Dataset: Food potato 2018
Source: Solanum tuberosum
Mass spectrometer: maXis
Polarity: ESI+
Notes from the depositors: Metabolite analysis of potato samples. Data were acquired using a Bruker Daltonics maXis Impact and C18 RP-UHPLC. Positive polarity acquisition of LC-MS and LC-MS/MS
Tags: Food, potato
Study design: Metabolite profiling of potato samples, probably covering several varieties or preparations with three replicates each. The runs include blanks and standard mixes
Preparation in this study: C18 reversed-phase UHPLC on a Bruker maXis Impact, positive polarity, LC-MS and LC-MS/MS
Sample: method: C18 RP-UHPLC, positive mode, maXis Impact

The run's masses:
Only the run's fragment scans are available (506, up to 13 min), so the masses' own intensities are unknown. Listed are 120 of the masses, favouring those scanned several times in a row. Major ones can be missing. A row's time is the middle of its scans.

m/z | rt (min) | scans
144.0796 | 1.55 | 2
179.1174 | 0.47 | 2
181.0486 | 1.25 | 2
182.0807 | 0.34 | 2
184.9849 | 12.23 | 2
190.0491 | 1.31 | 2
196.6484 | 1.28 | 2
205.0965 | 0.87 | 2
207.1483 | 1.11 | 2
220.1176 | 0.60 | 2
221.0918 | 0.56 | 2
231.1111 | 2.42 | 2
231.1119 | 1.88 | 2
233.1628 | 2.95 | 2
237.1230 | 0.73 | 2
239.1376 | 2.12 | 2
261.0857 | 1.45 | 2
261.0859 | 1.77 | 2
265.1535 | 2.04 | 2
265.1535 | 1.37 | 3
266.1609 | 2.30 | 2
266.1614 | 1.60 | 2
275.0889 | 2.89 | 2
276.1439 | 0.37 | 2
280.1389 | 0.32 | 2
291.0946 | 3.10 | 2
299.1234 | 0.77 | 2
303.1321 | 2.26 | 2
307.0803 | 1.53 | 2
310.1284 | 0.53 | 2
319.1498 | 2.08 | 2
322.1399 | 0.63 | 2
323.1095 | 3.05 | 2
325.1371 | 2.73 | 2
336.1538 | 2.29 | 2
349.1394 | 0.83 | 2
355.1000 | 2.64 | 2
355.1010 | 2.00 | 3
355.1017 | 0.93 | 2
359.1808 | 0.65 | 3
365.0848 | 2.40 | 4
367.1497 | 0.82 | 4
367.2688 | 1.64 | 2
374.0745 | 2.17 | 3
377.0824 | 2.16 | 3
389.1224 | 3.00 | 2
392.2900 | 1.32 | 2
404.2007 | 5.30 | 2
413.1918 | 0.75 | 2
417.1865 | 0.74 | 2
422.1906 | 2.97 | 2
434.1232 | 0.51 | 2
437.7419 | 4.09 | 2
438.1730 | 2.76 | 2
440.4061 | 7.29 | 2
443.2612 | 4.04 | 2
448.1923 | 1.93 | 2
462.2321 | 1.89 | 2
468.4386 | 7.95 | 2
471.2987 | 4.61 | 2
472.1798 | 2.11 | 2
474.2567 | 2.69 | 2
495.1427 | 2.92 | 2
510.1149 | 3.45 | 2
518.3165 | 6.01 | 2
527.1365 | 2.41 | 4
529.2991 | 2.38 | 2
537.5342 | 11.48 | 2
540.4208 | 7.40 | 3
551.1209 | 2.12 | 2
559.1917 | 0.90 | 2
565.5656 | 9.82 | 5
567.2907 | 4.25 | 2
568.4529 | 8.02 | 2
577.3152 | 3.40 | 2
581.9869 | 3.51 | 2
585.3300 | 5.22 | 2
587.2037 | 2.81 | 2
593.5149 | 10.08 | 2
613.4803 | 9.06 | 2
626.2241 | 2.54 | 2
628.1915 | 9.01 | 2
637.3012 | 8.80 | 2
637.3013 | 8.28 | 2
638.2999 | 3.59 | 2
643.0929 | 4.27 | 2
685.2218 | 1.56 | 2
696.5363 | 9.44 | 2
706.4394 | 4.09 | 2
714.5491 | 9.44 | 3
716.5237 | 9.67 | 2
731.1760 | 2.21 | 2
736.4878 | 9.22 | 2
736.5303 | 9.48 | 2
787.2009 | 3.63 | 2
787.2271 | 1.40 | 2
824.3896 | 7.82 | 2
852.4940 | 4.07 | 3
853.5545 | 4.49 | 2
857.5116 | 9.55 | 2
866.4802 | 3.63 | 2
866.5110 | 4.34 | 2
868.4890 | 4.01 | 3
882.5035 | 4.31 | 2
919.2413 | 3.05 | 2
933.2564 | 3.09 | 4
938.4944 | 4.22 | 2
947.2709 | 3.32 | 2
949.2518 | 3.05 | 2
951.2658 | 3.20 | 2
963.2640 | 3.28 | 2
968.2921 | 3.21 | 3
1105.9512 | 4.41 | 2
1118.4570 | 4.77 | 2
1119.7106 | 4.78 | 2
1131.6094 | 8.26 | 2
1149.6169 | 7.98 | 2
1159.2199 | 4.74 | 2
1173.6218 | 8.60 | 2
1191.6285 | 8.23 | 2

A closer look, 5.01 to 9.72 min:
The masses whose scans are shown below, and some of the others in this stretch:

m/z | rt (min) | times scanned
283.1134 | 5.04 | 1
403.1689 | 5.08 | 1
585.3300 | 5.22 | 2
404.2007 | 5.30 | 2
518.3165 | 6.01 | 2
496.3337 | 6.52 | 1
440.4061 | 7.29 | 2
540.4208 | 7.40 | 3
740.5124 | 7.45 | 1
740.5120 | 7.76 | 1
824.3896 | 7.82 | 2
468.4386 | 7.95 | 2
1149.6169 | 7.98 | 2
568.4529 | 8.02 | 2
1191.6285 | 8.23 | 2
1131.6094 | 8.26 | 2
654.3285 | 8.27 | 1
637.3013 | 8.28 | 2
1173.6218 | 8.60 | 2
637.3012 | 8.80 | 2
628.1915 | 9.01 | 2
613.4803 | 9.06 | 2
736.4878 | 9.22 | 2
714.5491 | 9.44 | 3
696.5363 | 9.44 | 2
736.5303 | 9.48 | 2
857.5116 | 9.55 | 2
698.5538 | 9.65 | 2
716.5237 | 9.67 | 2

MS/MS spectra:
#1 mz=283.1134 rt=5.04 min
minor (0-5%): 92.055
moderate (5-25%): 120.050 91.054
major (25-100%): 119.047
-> Small ions: 91.054 C7H7+. Formula: undetermined. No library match.

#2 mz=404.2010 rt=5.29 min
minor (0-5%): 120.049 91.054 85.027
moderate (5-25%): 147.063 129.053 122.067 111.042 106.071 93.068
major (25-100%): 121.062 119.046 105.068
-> Ion C22H30NO6+, likely [M+NH4]+ of C22H26O6; structure open.
Fragment ions: 93.068 C7H9+; 105.068 C8H9+; 111.042 C6H7O2+; 129.053 C6H9O3+; 147.063 C6H11O4+
Ranked candidates for C22H26O6 [M+NH4]+: Cc1ccc(C2OC3COC(c4ccc(C)cc4)OC3C(C(O)CO)O2)cc1: 0.47; Cc1ccc(C2OCC(C(O)C(O)C3COC(c4ccc(C)cc4)O3)O2)cc1: 0.09; Cc1ccccc1C1OC2COC(c3ccccc3C)OC2C(C(O)CO)O1: 0.04; Cc1ccc(C2OCC(C3OC(c4ccc(C)cc4)OC3C(O)CO)O2)cc1: 0.03; not listed: 0.37

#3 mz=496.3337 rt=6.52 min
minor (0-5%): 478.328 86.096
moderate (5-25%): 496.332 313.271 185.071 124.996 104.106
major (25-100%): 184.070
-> Composition C24H51NO7P+; not identified further.

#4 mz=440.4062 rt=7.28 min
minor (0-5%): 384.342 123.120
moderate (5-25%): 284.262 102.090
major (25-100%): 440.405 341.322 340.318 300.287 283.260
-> Ion C27H54NO3+, likely [M+H]+ of C27H53NO3; structure open.
Fragment ions: 102.090 C5H12NO+; 283.260 C18H35O2+; 300.287 C18H38NO2+; 340.318 C21H42NO2+; 384.342 C23H46NO3+ (loss of C4H8); 440.405 precursor
Ranked candidates for C27H53NO3 [M+H]+: CCCCCCCCCCCCCCCC(=O)OCCN1C(C)(C)CC(O)CC1(C)C (in silico): 0.20; not listed: 0.80

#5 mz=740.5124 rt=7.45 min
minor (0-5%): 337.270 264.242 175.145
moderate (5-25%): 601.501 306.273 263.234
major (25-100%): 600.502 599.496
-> Composition C41H75NO8P+; not identified further. Likely class: Glycerophospholipids.
Fragment ions: 263.234 C18H31O+; 337.270 C21H37O3+; 599.496 C39H67O4+

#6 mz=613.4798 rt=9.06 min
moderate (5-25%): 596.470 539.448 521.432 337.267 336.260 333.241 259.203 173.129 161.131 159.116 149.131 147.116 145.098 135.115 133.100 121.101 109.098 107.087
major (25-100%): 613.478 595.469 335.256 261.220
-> Ion C39H65O5+, likely [M+H]+ of C39H64O5; structure open.
Fragment ions: 121.101 C9H13+; 133.100 C10H13+; 135.115 C10H15+; 147.116 C11H15+; 149.131 C11H17+; 159.116 C12H15+; 161.131 C12H17+; 259.203 C18H27O+; 261.220 C18H29O+; 333.241 C21H33O3+; 335.256 C21H35O3+; 521.432 C36H57O2+ (loss of C3H8O3); 595.469 C39H63O4+ (loss of H2O); 613.478 precursor

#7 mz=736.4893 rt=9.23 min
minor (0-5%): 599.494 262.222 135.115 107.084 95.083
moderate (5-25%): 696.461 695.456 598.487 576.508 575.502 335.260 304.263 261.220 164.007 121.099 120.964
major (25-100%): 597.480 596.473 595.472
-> Level 3: PE 36:6 | C41H70NO8P | [M+H]+. Sum composition; the individual chains are not resolved.
Fragment ions: 135.115 C10H15+; 261.220 C18H29O+; 304.263 C20H34NO+; 595.472 C39H63O4+; 596.473 C35H67NO4P+; 695.456 C39H68O8P+ (loss of C2H3N)

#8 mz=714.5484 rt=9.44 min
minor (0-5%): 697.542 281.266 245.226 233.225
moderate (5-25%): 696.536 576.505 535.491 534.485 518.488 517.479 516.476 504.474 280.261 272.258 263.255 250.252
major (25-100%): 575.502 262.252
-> Tentatively the lipid HexCer 34:2;O3 (C40H75NO9, [M+H]+).
Fragment ions: 233.225 C17H29+; 245.226 C18H29+; 250.252 C17H32N+; 262.252 C18H32N+; 272.258 C16H34NO2+; 280.261 C18H34NO+; 504.474 C33H62NO2+; 516.476 C34H62NO2+; 518.488 C34H64NO2+; 534.485 C34H64NO3+; 575.502 C37H67O4+; 696.536 C40H74NO8+ (loss of H2O)

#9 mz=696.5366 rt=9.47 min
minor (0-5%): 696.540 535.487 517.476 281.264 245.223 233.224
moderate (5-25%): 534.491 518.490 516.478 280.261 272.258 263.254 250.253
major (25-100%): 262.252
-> Comes out with scan 8, and the two masses fit one molecule, C40H75NO9, as [M+H]+ there and [M+H-H2O]+ here. That would make the ion C40H74NO8+.
Fragment ions: 233.224 C17H29+; 245.223 C18H29+; 262.252 C18H32N+; 272.258 C16H34NO2+; 280.261 C18H34NO+; 518.490 C34H64NO2+; 696.540 precursor

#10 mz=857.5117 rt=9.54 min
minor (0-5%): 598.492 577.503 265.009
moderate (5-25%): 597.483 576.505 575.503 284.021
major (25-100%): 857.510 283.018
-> Ion C43H79NaO13P+, likely [M+Na]+ of C43H79O13P; structure open. Likely class: Glycerophospholipids.
Fragment ions: 575.503 C37H67O4+; 857.510 precursor

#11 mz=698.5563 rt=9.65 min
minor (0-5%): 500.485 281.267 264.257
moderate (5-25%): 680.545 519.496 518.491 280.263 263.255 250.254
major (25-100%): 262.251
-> Ion C40H76NO8+, likely [M+H]+ of C40H75NO8; structure open. Likely class: Sphingolipids.
Fragment ions: 262.251 C18H32N+; 280.263 C18H34NO+; 518.491 C34H64NO2+; 680.545 C40H74NO7+ (loss of H2O)

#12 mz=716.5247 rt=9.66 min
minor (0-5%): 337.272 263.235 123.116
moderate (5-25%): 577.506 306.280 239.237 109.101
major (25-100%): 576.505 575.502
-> Ion C39H75NO8P+, likely [M+H]+ of C39H74NO8P; structure open. Likely class: Glycerophospholipids.
Fragment ions: 109.101 C8H13+; 239.237 C16H31O+; 337.272 C21H37O3+; 575.502 C37H67O4+

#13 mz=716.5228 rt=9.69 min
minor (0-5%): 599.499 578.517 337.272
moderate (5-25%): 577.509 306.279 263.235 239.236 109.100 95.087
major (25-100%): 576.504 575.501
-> phosphatidylethanolamine; PE 34:2; C39H74NO8P; [M+H]+.
Fragment ions: 109.100 C8H13+; 239.236 C16H31O+; 263.235 C18H31O+; 306.279 C20H36NO+; 337.272 C21H37O3+; 575.501 C37H67O4+

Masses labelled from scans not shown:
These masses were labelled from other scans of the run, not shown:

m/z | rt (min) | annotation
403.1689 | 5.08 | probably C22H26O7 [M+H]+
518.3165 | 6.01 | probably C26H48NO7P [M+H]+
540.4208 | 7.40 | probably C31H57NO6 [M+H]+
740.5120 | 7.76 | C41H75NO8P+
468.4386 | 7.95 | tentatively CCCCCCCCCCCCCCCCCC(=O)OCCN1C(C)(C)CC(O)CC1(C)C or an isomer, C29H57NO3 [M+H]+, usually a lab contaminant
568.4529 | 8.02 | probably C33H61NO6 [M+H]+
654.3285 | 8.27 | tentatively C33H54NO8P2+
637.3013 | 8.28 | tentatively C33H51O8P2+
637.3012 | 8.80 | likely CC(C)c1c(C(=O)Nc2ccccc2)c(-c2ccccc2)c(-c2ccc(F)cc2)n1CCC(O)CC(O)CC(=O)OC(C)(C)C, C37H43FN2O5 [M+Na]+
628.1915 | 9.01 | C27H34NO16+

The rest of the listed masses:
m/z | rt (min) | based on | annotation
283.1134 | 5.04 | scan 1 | unassigned
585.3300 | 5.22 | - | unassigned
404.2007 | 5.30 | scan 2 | probably C22H26O6 [M+NH4]+
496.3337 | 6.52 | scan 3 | probably C24H51NO7P+
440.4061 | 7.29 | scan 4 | probably C27H53NO3 [M+H]+
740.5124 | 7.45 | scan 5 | C41H75NO8P+
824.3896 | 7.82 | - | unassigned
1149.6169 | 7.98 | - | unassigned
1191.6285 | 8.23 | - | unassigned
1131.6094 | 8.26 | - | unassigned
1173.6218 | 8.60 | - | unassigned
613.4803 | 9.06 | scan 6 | probably C39H64O5 [M+H]+
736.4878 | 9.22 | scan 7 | PE 36:6, C41H70NO8P [M+H]+
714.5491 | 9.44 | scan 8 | tentatively HexCer 34:2;O3, C40H75NO9 [M+H]+
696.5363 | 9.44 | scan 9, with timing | probably [M+H-H2O]+ of the molecule that gives 714.5491 (tentatively HexCer 34:2;O3)
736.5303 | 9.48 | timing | probably [M+Na]+ of the molecule that gives 714.5491 (tentatively HexCer 34:2;O3)
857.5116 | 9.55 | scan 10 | probably C43H79O13P [M+Na]+
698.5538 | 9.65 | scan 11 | probably C40H75NO8 [M+H]+
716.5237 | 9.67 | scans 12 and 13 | PE 34:2, C39H74NO8P [M+H]+

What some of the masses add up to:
- At 9.44 min, 3 masses probably come from one molecule, tentatively HexCer 34:2;O3 (C40H75NO9): 714.5491 [M+H]+, 736.5303 [M+Na]+ and 696.5363 [M+H-H2O]+.